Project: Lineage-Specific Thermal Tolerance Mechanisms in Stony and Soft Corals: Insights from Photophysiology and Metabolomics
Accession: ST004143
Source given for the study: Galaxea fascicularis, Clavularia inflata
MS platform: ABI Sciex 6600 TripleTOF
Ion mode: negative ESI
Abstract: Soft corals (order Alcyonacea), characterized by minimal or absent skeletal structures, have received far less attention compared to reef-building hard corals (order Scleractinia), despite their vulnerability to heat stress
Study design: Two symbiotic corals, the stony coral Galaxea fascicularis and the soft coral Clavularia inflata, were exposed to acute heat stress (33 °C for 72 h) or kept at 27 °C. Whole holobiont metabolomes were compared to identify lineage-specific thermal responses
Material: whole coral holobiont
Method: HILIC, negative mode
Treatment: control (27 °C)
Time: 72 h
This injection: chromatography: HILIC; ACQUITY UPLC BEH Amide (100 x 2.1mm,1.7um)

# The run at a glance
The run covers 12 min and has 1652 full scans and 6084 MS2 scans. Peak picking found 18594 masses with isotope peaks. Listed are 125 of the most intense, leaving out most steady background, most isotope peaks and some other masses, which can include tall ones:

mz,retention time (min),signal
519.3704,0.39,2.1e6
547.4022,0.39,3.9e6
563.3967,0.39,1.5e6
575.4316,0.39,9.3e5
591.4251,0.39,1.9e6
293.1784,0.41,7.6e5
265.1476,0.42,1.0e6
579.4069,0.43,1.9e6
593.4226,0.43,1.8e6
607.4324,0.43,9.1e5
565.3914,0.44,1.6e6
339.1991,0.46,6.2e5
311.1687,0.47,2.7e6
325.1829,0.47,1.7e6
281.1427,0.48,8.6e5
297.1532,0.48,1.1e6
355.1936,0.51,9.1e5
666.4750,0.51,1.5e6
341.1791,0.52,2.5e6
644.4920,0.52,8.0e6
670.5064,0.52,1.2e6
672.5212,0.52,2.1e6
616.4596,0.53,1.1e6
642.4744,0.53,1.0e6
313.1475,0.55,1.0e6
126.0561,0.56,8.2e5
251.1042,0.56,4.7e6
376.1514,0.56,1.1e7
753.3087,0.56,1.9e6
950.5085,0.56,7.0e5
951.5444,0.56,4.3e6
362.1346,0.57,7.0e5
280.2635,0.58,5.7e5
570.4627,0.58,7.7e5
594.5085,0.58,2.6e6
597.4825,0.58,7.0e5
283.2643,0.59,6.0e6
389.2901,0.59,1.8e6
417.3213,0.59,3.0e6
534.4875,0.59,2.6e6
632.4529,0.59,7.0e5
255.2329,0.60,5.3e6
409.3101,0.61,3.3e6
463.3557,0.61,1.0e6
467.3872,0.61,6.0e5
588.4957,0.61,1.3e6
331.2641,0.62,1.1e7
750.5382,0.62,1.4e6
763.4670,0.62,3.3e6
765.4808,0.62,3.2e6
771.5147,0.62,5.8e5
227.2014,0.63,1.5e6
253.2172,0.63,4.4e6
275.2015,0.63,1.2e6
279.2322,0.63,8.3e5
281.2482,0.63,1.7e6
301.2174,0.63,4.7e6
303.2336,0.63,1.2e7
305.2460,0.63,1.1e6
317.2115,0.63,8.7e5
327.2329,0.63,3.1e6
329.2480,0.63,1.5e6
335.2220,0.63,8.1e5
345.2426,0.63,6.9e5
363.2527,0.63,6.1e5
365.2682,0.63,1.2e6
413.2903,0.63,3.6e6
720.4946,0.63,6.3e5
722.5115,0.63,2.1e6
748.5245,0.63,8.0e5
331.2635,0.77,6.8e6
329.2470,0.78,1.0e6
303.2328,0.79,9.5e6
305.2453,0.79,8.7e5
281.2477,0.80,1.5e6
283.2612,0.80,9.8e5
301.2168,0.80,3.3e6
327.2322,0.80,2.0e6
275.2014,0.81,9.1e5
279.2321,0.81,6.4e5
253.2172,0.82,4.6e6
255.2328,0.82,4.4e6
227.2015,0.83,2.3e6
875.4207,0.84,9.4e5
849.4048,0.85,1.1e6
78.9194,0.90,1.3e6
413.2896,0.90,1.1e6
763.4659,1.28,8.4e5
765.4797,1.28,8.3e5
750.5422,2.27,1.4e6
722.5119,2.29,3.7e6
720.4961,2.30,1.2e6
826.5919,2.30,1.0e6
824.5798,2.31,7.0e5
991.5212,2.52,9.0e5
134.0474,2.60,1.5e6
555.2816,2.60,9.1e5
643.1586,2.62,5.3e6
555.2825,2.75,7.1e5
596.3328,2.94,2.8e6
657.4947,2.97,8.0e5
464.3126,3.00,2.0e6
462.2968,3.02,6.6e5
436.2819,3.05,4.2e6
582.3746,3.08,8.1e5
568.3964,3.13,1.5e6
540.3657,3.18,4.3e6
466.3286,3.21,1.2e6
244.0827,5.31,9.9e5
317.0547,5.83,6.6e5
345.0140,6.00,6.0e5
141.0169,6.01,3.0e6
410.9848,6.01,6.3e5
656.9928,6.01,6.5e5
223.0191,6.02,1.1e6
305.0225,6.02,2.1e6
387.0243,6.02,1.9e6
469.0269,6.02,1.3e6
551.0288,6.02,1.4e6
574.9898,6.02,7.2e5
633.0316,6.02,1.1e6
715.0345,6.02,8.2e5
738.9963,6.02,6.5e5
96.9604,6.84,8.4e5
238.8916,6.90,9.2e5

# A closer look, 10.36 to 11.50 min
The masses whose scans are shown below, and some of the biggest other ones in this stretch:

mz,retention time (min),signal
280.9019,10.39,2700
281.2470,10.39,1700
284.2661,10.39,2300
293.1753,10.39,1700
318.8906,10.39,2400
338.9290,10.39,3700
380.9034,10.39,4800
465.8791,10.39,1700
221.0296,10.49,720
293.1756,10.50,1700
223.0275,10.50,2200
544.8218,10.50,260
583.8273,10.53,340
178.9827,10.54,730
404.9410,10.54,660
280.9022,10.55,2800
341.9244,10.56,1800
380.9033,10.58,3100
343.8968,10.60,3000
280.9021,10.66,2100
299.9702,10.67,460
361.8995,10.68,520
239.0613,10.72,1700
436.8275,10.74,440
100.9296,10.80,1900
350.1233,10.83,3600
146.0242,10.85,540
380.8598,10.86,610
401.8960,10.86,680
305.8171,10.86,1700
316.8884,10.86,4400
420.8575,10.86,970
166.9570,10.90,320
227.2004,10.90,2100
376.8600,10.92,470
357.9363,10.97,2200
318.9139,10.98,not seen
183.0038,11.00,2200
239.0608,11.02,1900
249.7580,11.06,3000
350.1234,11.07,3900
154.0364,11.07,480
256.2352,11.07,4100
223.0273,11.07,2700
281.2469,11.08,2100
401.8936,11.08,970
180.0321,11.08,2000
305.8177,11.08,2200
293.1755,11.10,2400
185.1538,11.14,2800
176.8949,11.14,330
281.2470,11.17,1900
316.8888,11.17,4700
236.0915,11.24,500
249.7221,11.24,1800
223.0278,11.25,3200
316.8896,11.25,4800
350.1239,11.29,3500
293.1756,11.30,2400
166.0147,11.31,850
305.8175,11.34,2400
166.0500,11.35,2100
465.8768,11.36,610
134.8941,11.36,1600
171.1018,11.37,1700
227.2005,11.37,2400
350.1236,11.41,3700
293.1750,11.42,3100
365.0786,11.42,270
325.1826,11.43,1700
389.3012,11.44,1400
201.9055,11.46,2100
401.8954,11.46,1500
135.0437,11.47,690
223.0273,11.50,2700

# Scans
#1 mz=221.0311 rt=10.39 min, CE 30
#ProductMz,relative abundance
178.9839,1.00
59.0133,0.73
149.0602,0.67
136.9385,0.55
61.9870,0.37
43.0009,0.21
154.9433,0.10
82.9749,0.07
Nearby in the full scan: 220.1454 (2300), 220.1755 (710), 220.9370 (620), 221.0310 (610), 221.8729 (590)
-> Mass differences fit C3H6 to 178.9839. Small ions: 59.0133 C2H3O2-. No formula scored well. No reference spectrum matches. The spectrum may be mixed.

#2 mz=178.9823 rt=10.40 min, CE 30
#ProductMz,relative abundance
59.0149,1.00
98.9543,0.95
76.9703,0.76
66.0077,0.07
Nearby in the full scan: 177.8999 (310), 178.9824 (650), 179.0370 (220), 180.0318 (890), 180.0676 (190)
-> Likely inorganic or metal-containing ion. A better scan would help confirm this. Estimated probability 0.78.

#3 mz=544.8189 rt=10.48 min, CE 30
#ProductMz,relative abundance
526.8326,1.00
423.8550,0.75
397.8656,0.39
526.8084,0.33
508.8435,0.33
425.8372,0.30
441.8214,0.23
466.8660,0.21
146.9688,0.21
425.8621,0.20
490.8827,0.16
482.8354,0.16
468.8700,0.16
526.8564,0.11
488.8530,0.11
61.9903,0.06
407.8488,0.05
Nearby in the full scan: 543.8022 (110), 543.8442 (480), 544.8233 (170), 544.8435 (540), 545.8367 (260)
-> Mass differences fit H2O to 526.8084, HCl to 508.8435. No formula scored well. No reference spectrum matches. The spectrum may be mixed.

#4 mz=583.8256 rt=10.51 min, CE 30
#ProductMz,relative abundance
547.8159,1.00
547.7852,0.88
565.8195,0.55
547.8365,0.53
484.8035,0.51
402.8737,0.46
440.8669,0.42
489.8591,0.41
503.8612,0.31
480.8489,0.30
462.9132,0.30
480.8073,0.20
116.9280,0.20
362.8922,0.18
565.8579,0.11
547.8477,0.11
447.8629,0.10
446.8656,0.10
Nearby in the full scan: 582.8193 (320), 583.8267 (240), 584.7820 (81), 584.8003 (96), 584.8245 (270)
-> Mass differences fit HCl to 547.8477, HPO3 to 503.8612. No formula scored well. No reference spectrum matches.

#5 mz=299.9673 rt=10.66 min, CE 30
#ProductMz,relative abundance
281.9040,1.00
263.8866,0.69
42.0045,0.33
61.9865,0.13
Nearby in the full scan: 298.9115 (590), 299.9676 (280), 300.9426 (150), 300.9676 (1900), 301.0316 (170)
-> Likely inorganic or metal-containing ion. Estimated probability 0.80. The spectrum may be mixed.

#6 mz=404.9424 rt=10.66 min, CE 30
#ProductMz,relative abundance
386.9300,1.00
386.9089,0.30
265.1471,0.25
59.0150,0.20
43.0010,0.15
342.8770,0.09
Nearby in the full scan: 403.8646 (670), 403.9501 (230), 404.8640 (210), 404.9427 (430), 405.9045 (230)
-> Likely inorganic or metal-containing ion. Estimated probability 0.80. The spectrum may be mixed.

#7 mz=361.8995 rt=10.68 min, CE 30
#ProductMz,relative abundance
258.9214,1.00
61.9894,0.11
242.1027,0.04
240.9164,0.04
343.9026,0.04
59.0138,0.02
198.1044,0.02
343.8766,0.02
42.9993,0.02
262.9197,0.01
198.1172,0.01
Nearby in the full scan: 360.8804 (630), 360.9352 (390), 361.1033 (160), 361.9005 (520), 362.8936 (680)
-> Likely inorganic or metal-containing ion. Estimated probability 0.80.

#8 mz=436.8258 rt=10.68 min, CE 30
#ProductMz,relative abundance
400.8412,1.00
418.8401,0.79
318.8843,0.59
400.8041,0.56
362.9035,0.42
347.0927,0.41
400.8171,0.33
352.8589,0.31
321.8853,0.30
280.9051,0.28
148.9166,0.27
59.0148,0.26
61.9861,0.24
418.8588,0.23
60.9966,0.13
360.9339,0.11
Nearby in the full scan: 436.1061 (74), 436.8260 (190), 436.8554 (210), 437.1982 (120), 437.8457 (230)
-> Mass differences fit 2 H2O to 400.8041. Small ions: 59.0148 C2H3O2-. No formula scored well. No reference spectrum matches. The spectrum may be mixed.

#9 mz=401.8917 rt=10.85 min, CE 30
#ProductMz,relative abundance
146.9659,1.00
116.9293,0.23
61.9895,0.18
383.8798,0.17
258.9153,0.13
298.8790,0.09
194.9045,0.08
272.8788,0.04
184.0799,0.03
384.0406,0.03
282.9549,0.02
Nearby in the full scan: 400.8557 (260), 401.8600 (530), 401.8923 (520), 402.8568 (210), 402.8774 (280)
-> Likely inorganic or metal-containing ion. Estimated probability 0.80. The spectrum may be mixed.

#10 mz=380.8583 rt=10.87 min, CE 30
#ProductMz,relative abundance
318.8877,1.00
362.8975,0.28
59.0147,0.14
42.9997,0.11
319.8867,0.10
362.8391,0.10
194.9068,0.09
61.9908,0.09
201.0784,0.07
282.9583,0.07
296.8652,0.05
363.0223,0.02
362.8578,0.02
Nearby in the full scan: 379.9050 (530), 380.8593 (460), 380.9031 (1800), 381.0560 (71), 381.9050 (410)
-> Likely inorganic or metal-containing ion. Estimated probability 0.80. The spectrum may be mixed.

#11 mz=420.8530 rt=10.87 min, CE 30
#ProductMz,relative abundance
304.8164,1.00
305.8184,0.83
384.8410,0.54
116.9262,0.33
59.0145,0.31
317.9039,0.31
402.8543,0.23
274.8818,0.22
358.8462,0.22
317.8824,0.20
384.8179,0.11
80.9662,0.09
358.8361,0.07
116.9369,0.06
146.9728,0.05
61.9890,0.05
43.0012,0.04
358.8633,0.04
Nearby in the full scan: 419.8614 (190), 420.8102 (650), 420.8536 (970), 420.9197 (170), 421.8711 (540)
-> Likely inorganic or metal-containing ion. Estimated probability 0.80.

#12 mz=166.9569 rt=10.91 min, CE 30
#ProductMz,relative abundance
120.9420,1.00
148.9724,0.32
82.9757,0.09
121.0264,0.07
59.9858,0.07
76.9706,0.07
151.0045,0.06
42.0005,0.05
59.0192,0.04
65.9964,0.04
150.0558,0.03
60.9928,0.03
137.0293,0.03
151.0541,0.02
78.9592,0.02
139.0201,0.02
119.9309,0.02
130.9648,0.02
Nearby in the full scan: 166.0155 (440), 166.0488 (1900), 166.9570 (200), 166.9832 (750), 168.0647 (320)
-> Likely inorganic or metal-containing ion. Estimated probability 0.80. The spectrum may be mixed.

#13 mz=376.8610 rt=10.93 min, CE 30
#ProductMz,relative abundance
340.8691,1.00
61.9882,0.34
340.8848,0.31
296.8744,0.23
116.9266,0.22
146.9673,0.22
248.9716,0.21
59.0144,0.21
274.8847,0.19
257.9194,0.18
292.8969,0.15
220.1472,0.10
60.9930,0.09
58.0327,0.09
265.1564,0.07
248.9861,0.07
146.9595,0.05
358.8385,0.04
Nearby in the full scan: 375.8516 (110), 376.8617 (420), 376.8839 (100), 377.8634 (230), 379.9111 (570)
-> Mass differences fit HCl to 340.8848. Small ions: 59.0144 C2H3O2-. No formula scored well. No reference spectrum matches.

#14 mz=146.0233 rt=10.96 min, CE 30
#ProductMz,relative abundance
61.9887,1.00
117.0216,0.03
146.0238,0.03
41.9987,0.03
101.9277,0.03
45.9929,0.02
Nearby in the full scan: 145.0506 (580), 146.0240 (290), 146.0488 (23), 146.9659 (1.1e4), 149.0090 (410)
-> Ion formula probably C8H4NO2-. Some main peaks are unassigned, so the spectrum may be mixed.

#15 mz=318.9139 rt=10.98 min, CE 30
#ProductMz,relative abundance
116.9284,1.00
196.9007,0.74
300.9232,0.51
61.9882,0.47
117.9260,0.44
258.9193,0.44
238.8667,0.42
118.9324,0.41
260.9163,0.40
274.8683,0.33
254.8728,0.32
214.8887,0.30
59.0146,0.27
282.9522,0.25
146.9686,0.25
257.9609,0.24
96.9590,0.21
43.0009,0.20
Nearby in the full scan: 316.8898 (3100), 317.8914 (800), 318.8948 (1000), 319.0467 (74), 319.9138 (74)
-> Ion formula probably C8H3N2O6S3-. Some main peaks are unassigned, so the spectrum may be mixed.

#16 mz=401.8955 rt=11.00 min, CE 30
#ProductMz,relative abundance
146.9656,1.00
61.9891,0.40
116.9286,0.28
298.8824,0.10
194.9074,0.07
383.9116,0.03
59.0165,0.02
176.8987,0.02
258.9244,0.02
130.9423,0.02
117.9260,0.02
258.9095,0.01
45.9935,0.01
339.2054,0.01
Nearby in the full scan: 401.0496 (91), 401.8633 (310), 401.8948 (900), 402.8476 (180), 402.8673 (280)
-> Likely inorganic or metal-containing ion. Estimated probability 0.80.

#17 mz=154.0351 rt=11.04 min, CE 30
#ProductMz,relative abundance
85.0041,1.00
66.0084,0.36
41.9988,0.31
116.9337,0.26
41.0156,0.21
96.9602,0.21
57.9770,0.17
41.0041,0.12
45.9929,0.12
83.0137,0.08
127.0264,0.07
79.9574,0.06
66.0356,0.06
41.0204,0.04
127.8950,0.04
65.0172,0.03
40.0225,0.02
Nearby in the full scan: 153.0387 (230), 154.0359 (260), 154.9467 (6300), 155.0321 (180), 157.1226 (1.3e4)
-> Small ions: 66.0356 C4H4N-, 41.0041 C2HO-. No formula scored well. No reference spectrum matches.

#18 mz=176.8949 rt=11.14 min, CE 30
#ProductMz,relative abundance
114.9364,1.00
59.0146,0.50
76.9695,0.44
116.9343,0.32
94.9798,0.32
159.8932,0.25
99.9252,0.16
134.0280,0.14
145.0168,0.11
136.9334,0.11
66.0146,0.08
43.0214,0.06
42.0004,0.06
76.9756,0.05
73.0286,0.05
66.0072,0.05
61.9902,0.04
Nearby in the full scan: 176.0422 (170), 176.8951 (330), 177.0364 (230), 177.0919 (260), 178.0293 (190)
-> No formula scored well. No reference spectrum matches. The spectrum may be mixed.

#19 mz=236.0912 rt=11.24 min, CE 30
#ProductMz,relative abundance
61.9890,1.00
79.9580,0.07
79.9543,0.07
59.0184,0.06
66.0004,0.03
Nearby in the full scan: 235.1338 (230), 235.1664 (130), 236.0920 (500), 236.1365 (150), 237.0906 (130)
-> The ion is C12H14NO4-. Estimated probability 0.92.

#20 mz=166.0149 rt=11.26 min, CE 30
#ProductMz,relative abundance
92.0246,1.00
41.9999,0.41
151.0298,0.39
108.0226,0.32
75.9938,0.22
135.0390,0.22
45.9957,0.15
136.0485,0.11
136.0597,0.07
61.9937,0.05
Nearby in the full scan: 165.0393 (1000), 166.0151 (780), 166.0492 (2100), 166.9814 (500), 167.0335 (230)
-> Likely formula C7H5NO4 ([M-H]-, ion C7H4NO4-). Some main peaks are unassigned, so the spectrum may be mixed. The spectrum may be mixed.

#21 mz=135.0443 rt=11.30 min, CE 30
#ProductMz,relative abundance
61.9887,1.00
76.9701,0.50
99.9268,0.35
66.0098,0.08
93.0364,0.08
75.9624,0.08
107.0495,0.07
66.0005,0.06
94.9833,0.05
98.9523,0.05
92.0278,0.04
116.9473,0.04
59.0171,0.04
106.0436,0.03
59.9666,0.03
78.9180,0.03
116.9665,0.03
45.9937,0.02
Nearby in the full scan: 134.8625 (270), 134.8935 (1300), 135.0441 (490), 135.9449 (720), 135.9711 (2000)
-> Ion formula probably C8H7O2-. A better scan would help confirm this. Some main peaks are unassigned, so the spectrum may be mixed. The spectrum may be mixed.

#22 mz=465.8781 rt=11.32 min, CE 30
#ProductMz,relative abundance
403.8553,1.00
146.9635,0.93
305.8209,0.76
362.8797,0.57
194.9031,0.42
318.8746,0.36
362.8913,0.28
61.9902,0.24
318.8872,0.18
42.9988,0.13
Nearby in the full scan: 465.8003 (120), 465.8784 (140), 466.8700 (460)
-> Likely inorganic or metal-containing ion. A better scan would help confirm this. Estimated probability 0.75.

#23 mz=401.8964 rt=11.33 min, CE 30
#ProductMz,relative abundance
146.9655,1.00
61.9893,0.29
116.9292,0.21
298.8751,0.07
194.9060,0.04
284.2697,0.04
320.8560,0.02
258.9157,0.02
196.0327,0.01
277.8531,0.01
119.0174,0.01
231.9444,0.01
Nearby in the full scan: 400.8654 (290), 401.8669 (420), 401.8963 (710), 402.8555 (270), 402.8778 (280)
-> Likely inorganic or metal-containing ion. Estimated probability 0.80.

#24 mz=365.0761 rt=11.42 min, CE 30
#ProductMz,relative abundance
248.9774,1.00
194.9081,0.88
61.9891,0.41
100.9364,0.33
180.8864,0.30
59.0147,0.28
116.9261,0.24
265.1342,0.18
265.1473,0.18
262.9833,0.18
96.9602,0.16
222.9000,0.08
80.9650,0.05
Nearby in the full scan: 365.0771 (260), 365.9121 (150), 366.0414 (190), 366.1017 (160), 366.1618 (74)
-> Likely inorganic or metal-containing ion. Estimated probability 0.80.

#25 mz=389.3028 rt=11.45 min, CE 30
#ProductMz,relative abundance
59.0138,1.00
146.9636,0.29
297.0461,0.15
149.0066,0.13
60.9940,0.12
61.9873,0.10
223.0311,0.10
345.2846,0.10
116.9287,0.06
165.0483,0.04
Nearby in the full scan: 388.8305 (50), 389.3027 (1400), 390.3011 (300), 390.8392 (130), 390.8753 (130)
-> Small ions: 59.0138 C2H3O2-. Candidate ion formulas, none certain: C25H41O3-, score 0.21. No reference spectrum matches.

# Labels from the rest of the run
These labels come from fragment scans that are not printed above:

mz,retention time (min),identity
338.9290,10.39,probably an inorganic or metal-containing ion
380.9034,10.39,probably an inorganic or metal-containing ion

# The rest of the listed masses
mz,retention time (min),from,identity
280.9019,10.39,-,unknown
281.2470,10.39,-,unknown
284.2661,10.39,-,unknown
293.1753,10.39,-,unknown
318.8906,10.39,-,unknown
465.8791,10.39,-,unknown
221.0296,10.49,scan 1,unknown
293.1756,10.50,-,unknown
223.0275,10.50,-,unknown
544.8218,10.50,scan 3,unknown
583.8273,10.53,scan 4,unknown
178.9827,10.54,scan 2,probably an inorganic or metal-containing ion
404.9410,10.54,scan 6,probably an inorganic or metal-containing ion
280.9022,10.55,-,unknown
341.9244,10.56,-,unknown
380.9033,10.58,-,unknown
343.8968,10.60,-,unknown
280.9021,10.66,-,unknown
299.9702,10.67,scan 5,probably an inorganic or metal-containing ion
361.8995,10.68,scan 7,probably an inorganic or metal-containing ion
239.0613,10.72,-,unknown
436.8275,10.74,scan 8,unknown
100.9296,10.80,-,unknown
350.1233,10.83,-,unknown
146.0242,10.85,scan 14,tentatively C8H4NO2- (the spectrum may be mixed)
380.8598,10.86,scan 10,probably an inorganic or metal-containing ion
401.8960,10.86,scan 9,probably an inorganic or metal-containing ion
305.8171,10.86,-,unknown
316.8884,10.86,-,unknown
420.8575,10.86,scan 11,probably an inorganic or metal-containing ion
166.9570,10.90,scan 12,probably an inorganic or metal-containing ion
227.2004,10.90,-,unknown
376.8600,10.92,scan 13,unknown
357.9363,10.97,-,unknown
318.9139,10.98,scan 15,"tentatively C8H3N2O6S3- (the spectrum may be mixed) (not in the survey scan, so doubtful)"
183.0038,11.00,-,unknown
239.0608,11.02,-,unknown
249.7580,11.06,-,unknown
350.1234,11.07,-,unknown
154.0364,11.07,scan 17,unknown
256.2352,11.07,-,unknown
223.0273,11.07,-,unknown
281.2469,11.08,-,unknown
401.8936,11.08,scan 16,probably an inorganic or metal-containing ion
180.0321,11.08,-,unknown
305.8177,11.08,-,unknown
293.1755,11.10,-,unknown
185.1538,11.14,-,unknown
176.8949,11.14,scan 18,unknown
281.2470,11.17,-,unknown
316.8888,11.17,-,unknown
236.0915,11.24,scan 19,C12H14NO4-
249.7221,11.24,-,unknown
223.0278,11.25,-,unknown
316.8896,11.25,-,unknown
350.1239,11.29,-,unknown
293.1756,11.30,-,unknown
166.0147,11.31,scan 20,probably C7H5NO4 [M-H]- (the spectrum may be mixed)
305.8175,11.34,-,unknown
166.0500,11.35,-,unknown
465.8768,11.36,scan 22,probably an inorganic or metal-containing ion
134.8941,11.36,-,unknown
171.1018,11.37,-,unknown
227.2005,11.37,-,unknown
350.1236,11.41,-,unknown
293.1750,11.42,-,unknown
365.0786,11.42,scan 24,probably an inorganic or metal-containing ion
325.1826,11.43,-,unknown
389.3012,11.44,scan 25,unknown
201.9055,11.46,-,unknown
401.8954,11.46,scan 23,probably an inorganic or metal-containing ion
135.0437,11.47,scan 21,tentatively C8H7O2- (the spectrum may be mixed)
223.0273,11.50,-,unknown